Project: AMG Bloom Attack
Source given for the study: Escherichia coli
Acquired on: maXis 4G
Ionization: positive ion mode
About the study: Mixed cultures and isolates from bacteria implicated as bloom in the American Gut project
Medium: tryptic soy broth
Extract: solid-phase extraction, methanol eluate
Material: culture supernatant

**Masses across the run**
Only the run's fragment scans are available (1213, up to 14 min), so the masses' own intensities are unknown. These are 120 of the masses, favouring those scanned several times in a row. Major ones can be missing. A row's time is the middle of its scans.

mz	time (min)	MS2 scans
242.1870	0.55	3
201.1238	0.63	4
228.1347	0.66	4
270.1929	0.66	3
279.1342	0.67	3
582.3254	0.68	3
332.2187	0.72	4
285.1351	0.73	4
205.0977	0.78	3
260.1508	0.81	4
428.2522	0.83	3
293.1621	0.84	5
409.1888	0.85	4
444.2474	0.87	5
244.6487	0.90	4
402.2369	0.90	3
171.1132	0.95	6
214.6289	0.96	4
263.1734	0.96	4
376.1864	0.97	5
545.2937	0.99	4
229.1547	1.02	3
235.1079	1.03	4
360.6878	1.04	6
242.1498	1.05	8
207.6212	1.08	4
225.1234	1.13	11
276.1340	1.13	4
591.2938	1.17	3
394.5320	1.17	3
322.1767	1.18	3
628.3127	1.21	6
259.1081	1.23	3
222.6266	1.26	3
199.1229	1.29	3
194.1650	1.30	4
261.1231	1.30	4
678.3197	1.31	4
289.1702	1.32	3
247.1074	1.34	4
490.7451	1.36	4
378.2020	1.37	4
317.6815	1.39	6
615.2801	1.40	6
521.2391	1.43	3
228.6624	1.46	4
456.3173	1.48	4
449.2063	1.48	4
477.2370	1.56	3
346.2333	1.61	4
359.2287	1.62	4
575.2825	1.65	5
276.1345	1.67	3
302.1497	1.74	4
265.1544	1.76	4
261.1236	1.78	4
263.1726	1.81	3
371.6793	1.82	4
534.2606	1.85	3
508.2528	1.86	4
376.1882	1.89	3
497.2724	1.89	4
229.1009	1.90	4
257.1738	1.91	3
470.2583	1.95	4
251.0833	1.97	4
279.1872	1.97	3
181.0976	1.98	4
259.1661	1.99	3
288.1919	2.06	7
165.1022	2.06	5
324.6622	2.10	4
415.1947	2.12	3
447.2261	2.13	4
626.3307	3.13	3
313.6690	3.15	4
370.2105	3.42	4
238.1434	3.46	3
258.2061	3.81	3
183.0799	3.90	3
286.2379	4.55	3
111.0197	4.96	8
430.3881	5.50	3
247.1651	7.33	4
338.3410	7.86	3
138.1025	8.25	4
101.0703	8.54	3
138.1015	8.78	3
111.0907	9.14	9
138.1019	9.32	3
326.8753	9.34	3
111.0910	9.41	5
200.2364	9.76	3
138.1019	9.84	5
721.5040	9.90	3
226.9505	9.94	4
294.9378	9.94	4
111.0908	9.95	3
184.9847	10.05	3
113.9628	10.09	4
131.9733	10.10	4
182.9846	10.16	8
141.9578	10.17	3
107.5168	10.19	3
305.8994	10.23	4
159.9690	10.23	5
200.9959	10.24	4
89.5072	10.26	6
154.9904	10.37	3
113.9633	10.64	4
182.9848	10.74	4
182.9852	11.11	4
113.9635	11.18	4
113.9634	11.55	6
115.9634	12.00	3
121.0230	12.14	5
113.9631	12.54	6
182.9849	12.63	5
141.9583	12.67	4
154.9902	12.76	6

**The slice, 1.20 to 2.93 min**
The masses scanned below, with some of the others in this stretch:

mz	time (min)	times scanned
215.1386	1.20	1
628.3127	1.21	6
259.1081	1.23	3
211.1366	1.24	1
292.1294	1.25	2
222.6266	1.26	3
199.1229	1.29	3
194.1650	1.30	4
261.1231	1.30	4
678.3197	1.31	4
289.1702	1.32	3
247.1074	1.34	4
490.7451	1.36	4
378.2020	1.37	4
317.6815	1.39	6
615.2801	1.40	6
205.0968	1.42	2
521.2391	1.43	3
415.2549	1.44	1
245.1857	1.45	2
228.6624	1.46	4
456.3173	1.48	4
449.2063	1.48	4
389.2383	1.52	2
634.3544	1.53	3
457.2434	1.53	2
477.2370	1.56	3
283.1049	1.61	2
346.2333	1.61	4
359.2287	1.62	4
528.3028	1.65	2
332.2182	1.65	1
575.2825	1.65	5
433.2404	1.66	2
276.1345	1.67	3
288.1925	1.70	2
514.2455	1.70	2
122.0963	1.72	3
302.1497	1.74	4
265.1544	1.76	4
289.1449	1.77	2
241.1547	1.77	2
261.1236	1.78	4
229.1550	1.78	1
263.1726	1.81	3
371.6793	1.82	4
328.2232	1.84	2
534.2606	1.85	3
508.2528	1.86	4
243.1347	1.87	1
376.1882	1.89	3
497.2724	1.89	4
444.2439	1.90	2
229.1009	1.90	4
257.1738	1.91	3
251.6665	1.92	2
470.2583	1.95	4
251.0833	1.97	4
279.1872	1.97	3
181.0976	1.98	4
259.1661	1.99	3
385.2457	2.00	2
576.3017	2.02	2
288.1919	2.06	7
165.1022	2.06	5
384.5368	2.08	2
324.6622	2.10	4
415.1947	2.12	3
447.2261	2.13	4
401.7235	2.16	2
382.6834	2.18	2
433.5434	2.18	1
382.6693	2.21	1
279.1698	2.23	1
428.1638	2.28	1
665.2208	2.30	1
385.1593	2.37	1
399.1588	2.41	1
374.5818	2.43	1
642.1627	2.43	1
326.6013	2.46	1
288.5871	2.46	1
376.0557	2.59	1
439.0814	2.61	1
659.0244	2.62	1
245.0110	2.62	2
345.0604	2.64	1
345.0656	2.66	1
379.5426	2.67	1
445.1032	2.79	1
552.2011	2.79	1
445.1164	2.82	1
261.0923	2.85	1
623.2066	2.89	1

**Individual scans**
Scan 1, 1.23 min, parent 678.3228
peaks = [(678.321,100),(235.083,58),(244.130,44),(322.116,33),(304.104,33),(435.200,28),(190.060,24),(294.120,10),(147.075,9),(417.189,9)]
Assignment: Best ion formula, uncertain: C29H44N9O10+. (p = 0.84)

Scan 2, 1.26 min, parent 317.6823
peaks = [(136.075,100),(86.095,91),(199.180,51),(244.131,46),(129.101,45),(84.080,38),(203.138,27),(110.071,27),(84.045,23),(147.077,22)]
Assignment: Low-mass fragments fit 86.095 C5H12N+, 84.080 C5H10N+, 84.045 C4H6NO+. Possible markers: 86.095 (leucine or isoleucine immonium), 84.080 (lysine or pipecolate immonium), 84.045 (glutamate or glutamine fragment).

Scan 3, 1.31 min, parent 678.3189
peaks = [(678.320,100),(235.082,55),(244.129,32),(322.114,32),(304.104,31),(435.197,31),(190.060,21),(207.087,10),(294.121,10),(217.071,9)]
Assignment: Best ion formula, uncertain: C29H44N9O10+. (p = 0.84)

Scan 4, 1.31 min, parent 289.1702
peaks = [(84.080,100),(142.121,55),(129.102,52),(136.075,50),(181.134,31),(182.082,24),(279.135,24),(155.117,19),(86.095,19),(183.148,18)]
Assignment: Low-mass fragments fit 86.095 C5H12N+, 84.080 C5H10N+. Possible markers: 86.095 (leucine or isoleucine immonium), 84.080 (lysine or pipecolate immonium).

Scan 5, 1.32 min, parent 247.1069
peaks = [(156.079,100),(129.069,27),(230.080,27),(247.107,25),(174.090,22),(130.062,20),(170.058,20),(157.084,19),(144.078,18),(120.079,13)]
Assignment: C13H15N2O3+; most likely C13H14N2O3 as [M+H]+. No structure assigned. (p = 0.91).
Possible structures for C13H14N2O3 [M+H]+ (probability): O=C(O)C1Cc2c([nH]c3ccccc23)C(CO)N1: 0.43; 2-amino-5-(1H-indol-3-yl)-4-oxopentanoic acid, NC(CC(=O)Cc1c[nH]c2ccccc12)C(=O)O: 0.04; not listed: 0.53

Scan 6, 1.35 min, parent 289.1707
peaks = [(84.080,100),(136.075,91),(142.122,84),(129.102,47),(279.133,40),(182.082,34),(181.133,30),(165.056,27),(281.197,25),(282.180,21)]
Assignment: Low-mass fragments fit 84.080 C5H10N+. Possible markers: 84.080 (lysine or pipecolate immonium).

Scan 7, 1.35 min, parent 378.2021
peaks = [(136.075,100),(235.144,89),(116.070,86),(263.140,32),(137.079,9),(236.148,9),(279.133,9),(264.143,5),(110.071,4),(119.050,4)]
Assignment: C19H28N3O5+; most likely C19H27N3O5 as [M+H]+. No structure assigned. (p = 0.95). Class: Carboxylic acids and derivatives.
Possible structures for C19H27N3O5 [M+H]+ (probability): Val-Tyr-Pro, CC(C)C(N)C(=O)NC(Cc1ccc(O)cc1)C(=O)N1CCCC1C(=O)O: 0.27; Tyr-Val-Pro, CC(C)C(NC(=O)C(N)Cc1ccc(O)cc1)C(=O)N1CCCC1C(=O)O: 0.20; not listed: 0.53

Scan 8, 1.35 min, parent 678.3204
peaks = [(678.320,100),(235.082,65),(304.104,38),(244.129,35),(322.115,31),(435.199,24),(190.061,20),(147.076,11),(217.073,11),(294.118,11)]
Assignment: Fragments: 217.073 C10H9N4O2+, 190.061 C9H8N3O2+, 147.076 C5H11N2O3+. Best ion formula, uncertain: C29H44N9O10+. (p = 0.84)

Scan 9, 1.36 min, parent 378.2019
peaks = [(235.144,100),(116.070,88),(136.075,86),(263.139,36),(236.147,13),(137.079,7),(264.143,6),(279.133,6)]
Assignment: C19H28N3O5+; most likely C19H27N3O5 as [M+H]+. No structure assigned. (p = 0.96). Class: Carboxylic acids and derivatives.
Possible structures for C19H27N3O5 [M+H]+ (probability): Val-Tyr-Pro, CC(C)C(N)C(=O)NC(Cc1ccc(O)cc1)C(=O)N1CCCC1C(=O)O: 0.27; Tyr-Val-Pro, CC(C)C(NC(=O)C(N)Cc1ccc(O)cc1)C(=O)N1CCCC1C(=O)O: 0.20; not listed: 0.53

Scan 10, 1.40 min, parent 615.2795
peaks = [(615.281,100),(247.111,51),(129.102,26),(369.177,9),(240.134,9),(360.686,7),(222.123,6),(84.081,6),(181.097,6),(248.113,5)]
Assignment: C26H43N6O9S+; most likely C26H42N6O9S as [M+H]+. No structure assigned. (p = 0.94). Class: Polypeptides.
Possible structures for C26H42N6O9S [M+H]+ (probability): CSCCC(NC(=O)C1CCCN1C(=O)C(CCC(=O)O)NC(=O)C(CCCCN)NC(=O)C1CCC(=O)N1)C(=O)O (in silico): 0.23; not listed: 0.77

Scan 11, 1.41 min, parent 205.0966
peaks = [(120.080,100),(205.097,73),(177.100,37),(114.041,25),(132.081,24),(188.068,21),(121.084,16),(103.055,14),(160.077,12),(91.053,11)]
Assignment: Assigned product ions: 177.100 C10H13N2O+, 160.077 C10H10NO+, 132.081 C9H10N+, 120.080 C8H10N+, 103.055 C8H7+, 91.053 C7H7+. C11H13N2O2+; most likely C11H12N2O2 as [M+H]+. No structure assigned. (p = 0.95).
Possible structures for C11H12N2O2 [M+H]+ (probability): O=C1CNC(=O)C(Cc2ccccc2)N1: 0.42; 5-benzyl-1,3-diazinane-4,6-dione, O=C1NCNC(=O)C1Cc1ccccc1: 0.03; not listed: 0.55

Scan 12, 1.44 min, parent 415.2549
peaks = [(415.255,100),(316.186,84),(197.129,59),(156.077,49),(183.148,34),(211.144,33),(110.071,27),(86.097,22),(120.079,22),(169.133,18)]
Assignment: C19H35N4O6+; most likely C19H34N4O6 as [M+H]+. No structure assigned. (p = 0.98). Class: Polypeptides.
Possible structures for C19H34N4O6 [M+H]+ (probability): CC(C)CC(NC(=O)C1CCCN1C(=O)C(N)C(C)C)C(=O)NC(CO)C(=O)O (in silico): 0.06; CCC(C)C(NC(=O)C1CCCN1C(=O)C(N)C(C)C)C(=O)NC(CO)C(=O)O (in silico): 0.04; not listed: 0.90

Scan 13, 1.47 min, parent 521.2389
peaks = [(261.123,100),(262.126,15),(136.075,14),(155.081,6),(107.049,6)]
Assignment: Assigned ions: 261.123 C14H17N2O3+, 155.081 C7H11N2O2+, 136.075 C8H10NO+, 107.049 C7H7O+. Ion formula C28H33N4O6+; adduct and structure open. (p = 1.00) Class: Carboxylic acids and derivatives.

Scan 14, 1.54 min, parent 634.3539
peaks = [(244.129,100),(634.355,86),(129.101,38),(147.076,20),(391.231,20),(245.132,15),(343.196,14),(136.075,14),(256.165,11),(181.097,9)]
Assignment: Assigned product ions: 256.165 C12H22N3O3+, 147.076 C5H11N2O3+, 136.075 C8H10NO+, 129.101 C6H13N2O+. C30H48N7O8+; most likely C30H47N7O8 as [M+H]+. No structure assigned. (p = 0.97). Class: Carboxylic acids and derivatives.
Possible structures for C30H47N7O8 [M+H]+ (probability): CC(C)C(NC(=O)C(CCCCN)NC(=O)C(N)Cc1ccc(O)cc1)C(=O)N1CCCC1C(=O)NC(CCC(N)=O)C(=O)O (in silico): 0.21; CC(C)C(NC(=O)C(Cc1ccc(O)cc1)NC(=O)C(N)CCCCN)C(=O)N1CCCC1C(=O)NC(CCC(N)=O)C(=O)O (in silico): 0.04; not listed: 0.75

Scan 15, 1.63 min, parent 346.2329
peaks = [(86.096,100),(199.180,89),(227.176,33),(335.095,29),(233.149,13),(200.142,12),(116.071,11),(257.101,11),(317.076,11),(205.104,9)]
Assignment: Peaks explained: 227.176 C12H23N2O2+, 199.180 C11H23N2O+, 86.096 C5H12N+. C16H32N3O5+; most likely C16H31N3O5 as [M+H]+. No structure assigned. (p = 0.96) Class: Polypeptides.

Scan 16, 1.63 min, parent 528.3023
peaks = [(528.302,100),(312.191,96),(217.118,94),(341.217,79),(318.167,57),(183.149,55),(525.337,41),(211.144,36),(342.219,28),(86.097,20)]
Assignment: C24H42N5O8+; most likely C24H41N5O8 as [M+H]+. No structure assigned. (p = 0.97). Class: Polypeptides.
Possible structures for C24H41N5O8 [M+H]+ (probability): CCC(C)C(NC(=O)C1CCCN1)C(=O)NC(C(=O)N1CCCC1C(=O)NC(C(=O)O)C(C)O)C(C)O (in silico): 0.08; CC(C)CC(NC(=O)C1CCCN1)C(=O)NC(C(=O)N1CCCC1C(=O)NC(C(=O)O)C(C)O)C(C)O (in silico): 0.05; not listed: 0.87

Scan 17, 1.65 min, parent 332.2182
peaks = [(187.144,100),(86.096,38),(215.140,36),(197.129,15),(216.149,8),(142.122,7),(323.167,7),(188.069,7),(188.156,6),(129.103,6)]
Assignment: Assigned product ions: 216.149 C13H18N3+, 215.140 C10H19N2O3+, 197.129 C10H17N2O2+, 187.144 C9H19N2O2+, 142.122 C8H16NO+, 86.096 C5H12N+. C15H30N3O5+; most likely C15H29N3O5 as [M+H]+. No structure assigned. (p = 0.89)

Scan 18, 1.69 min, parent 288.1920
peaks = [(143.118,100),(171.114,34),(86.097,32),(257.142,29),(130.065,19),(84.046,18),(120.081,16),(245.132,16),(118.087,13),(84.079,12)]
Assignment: C13H26N3O4+; most likely C13H25N3O4 as [M+H]+. No structure assigned. (p = 0.96).
Possible structures for C13H25N3O4 [M+H]+ (probability): Gly-Leu-Val, CC(C)CC(NC(=O)CN)C(=O)NC(C(=O)O)C(C)C: 0.14; Gly-Ile-Val, CCC(C)C(NC(=O)CN)C(=O)NC(C(=O)O)C(C)C: 0.09; not listed: 0.77

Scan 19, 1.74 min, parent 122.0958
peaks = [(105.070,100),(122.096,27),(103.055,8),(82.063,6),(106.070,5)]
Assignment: Ion formula C8H12N+; adduct and structure open. (p = 1.00) Class: Benzene and substituted derivatives.

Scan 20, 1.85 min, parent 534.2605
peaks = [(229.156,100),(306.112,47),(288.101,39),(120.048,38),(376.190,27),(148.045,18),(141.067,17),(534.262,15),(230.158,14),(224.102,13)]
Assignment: C22H40N5O8S+; most likely C22H39N5O8S as [M+H]+. No structure assigned. (p = 0.96) Class: Polypeptides.

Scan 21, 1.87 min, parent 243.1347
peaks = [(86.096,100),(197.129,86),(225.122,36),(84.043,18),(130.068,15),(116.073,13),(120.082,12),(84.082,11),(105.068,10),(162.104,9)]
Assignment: C11H19N2O4+; most likely C11H18N2O4 as [M+H]+. No structure assigned. (p = 0.92).
Possible structures for C11H18N2O4 [M+H]+ (probability): CC(C)CC1NC(=O)C(CCC(=O)O)NC1=O: 0.38; Pyroglutamylleucine, CC(C)CC(NC(=O)C1CCC(=O)N1)C(=O)O: 0.06; 3-(5-butan-2-yl-3,6-dioxopiperazin-2-yl)propanoic acid, CCC(C)C1NC(=O)C(CCC(=O)O)NC1=O: 0.06; not listed: 0.50

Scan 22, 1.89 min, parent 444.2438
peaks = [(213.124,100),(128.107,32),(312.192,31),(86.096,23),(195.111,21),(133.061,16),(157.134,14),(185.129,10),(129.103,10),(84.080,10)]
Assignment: Assigned ions: 312.192 C15H26N3O4+, 213.124 C10H17N2O3+, 128.107 C7H14NO+, 86.096 C5H12N+. C19H34N5O7+; most likely C19H33N5O7 as [M+H]+. No structure assigned. (p = 0.94)

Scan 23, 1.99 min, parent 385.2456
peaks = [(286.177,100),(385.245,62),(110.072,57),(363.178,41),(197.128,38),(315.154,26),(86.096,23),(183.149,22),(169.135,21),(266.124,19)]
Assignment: Fragment formulas: 286.177 C13H24N3O4+, 197.128 C10H17N2O2+, 110.072 C5H8N3+, 86.096 C5H12N+. C18H33N4O5+; most likely C18H32N4O5 as [M+H]+. No structure assigned. (p = 0.94). Class: Polypeptides.
Possible structures for C18H32N4O5 [M+H]+ (probability): CC(C)CC(NC(=O)C1CCCN1C(=O)C(N)C(C)C)C(=O)NCC(=O)O (in silico): 0.15; CCC(C)C(NC(=O)C1CCCN1C(=O)C(N)C(C)C)C(=O)NCC(=O)O (in silico): 0.04; not listed: 0.81

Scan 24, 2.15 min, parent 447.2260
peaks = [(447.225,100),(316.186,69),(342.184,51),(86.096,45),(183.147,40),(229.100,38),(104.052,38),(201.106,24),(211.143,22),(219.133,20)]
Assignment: Assigned ions: 342.184 C16H28N3O3S+, 183.147 C10H19N2O+, 104.052 C4H10NS+, 86.096 C5H12N+. C19H35N4O6S+; most likely C19H34N4O6S as [M+H]+. No structure assigned. (p = 1.00).
Possible structures for C19H34N4O6S [M+H]+ (probability): CSCCC(N)C(=O)N1CCCC1C(=O)NC(CC(C)C)C(=O)NC(CO)C(=O)O (in silico): 0.08; CCC(C)C(NC(=O)C1CCCN1C(=O)C(N)CCSC)C(=O)NC(CO)C(=O)O (in silico): 0.07; not listed: 0.85

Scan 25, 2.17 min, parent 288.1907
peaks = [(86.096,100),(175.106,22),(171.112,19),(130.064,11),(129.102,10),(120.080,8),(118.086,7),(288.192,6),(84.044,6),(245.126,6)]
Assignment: Assigned product ions: 175.106 C7H15N2O3+, 86.096 C5H12N+. C13H26N3O4+; most likely C13H25N3O4 as [M+H]+. No structure assigned. (p = 0.98). Class: Polypeptides.
Possible structures for C13H25N3O4 [M+H]+ (probability): Leu-Gly-Val, CC(C)CC(N)C(=O)NCC(=O)NC(C(=O)O)C(C)C: 0.28; Ile-Gly-Val, CCC(C)C(N)C(=O)NCC(=O)NC(C(=O)O)C(C)C: 0.17; not listed: 0.55

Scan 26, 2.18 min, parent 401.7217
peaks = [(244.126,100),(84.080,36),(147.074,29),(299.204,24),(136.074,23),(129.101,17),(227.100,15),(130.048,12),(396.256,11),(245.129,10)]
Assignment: Low-mass fragments fit 147.074 C5H11N2O3+, 84.080 C5H10N+. Possible markers: 84.080 (lysine or pipecolate immonium).

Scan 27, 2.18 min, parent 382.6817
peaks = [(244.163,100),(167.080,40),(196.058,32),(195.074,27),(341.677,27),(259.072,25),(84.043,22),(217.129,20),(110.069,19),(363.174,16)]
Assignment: Unassigned.

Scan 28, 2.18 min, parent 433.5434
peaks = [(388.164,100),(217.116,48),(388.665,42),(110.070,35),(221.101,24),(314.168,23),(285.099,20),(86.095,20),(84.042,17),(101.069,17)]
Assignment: Low-mass fragments fit 101.069 C4H9N2O+, 86.095 C5H12N+. Possible markers: 86.095 (leucine or isoleucine immonium).

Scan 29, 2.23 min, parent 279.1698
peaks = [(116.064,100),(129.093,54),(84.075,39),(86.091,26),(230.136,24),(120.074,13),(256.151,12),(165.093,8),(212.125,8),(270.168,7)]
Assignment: Best ion formula, uncertain: C15H23N2O3+. This scan alone may not settle the call. Some main peaks are unassigned, so the spectrum may be mixed.

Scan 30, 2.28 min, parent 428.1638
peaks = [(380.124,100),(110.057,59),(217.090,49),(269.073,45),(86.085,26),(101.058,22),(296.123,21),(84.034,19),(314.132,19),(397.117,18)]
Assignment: Neutral losses: CH5N to 397.117, C5H8O4 to 296.123.

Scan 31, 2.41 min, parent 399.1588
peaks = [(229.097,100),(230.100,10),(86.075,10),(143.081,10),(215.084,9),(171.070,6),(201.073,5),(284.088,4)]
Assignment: Candidate ion formulas, none certain: C18H27N2O6S+ 0.10.

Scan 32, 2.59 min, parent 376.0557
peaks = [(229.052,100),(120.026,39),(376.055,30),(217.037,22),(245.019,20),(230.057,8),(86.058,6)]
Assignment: Unknown.

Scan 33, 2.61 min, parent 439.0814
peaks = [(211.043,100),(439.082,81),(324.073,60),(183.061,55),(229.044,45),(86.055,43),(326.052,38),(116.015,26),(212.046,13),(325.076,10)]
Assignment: Candidate ion formulas, none certain: C18H19N2O9S+ 0.14.

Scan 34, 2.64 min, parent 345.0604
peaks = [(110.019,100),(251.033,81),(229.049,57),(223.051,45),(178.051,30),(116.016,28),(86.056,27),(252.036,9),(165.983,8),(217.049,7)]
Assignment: No annotation.

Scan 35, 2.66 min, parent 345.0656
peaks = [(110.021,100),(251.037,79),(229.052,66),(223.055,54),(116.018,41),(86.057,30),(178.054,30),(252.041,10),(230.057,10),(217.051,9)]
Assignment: Candidate ion formulas, none certain: C15H13N4O4S+ 0.26.

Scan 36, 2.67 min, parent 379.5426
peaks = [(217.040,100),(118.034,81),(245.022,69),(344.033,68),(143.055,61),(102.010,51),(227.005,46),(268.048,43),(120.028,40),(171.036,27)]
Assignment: Unassigned.

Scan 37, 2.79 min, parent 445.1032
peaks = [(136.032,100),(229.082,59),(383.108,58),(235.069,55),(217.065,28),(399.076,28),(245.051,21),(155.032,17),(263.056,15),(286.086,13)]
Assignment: Candidate ion formulas, none certain: C16H21N4O9S+ 0.19.

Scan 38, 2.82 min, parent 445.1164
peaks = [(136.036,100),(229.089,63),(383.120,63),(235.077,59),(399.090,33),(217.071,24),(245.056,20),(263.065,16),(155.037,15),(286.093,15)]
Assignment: Candidate ion formulas, none certain: C20H21N4O6S+ 0.09.

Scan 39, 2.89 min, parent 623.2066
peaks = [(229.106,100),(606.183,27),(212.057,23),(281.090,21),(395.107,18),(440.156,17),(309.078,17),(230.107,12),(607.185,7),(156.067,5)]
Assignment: Candidate ion formulas, none certain: C28H35N2O14+ 0.20; C26H36N2NaO14+ 0.09. Neutral losses: NH3 to 606.183.

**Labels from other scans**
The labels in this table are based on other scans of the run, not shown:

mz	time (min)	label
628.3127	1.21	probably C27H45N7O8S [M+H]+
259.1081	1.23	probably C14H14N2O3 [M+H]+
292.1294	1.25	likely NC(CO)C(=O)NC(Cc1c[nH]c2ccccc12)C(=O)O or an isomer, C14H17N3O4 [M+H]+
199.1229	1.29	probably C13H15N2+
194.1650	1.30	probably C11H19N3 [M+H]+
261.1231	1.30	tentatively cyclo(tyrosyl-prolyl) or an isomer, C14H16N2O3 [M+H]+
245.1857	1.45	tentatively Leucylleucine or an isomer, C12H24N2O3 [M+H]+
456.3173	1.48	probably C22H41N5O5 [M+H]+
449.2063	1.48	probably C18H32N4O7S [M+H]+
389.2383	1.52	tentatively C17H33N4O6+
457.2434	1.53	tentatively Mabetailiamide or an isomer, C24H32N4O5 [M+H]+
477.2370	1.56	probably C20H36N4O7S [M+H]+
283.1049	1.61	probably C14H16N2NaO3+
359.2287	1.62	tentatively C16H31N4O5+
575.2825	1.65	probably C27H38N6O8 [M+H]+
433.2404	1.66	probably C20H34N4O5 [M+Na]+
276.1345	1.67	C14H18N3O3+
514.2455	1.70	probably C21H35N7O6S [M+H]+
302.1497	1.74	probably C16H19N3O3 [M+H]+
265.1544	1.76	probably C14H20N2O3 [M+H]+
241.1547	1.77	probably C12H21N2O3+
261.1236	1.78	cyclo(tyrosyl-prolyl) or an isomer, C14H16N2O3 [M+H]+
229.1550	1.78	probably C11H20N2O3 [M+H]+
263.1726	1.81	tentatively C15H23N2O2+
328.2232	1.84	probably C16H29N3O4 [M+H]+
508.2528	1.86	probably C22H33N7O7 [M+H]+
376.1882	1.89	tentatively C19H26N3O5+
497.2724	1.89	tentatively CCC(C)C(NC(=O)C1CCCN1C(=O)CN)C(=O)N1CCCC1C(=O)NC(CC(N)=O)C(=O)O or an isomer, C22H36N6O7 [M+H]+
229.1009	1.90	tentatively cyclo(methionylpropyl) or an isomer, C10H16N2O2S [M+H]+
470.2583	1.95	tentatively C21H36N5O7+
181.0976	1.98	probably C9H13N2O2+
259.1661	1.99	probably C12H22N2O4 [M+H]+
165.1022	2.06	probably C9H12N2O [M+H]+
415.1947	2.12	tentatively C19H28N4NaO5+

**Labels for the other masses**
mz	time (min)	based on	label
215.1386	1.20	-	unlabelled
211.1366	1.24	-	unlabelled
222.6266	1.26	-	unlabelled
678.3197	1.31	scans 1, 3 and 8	tentatively C29H44N9O10+
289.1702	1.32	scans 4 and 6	unlabelled
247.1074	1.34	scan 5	probably C13H14N2O3 [M+H]+
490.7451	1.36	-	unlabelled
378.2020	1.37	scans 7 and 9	probably C19H27N3O5 [M+H]+
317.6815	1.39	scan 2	unlabelled
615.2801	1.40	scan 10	probably C26H42N6O9S [M+H]+
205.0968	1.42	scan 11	probably C11H12N2O2 [M+H]+
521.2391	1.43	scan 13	C28H33N4O6+
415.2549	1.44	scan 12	probably C19H34N4O6 [M+H]+
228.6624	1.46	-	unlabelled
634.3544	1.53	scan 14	probably C30H47N7O8 [M+H]+
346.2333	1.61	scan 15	probably C16H31N3O5 [M+H]+
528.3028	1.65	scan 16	probably C24H41N5O8 [M+H]+
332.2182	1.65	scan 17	probably C15H29N3O5 [M+H]+
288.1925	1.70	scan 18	probably C13H25N3O4 [M+H]+
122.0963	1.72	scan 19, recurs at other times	C8H12N+ (perhaps background, or a peak's tail)
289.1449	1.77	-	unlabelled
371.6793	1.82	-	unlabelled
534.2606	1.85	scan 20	probably C22H39N5O8S [M+H]+
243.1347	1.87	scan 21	probably C11H18N2O4 [M+H]+
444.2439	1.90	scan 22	probably C19H33N5O7 [M+H]+
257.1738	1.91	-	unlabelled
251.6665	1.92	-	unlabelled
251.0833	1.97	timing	probably [M+Na]+ of the molecule that gives 229.1009 (tentatively cyclo(methionylpropyl) or an isomer)
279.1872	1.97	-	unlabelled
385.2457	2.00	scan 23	probably C18H32N4O5 [M+H]+
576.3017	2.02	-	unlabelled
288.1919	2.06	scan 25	probably C13H25N3O4 [M+H]+
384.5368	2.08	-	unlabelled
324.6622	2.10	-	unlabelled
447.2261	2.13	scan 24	probably C19H34N4O6S [M+H]+
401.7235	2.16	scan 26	unlabelled
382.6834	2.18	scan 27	unlabelled
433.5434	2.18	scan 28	unlabelled
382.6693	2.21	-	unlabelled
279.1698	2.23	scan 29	tentatively C15H23N2O3+ (the spectrum may be mixed)
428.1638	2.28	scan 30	unlabelled
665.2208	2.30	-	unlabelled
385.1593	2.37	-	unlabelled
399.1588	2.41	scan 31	unlabelled
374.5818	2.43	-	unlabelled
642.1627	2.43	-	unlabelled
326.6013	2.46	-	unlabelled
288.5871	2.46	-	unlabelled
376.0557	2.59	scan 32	unlabelled
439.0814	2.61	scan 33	unlabelled
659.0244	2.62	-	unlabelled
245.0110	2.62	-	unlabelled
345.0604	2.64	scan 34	unlabelled
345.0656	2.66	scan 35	unlabelled
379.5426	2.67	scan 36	unlabelled
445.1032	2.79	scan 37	unlabelled
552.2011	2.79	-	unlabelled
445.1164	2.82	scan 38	unlabelled
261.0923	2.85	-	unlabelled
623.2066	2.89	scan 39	unlabelled

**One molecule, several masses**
- At 1.90 min, 2 masses probably come from one molecule, tentatively cyclo(methionylpropyl) or an isomer (C10H16N2O2S): 229.1009 [M+H]+ and 251.0833 [M+Na]+.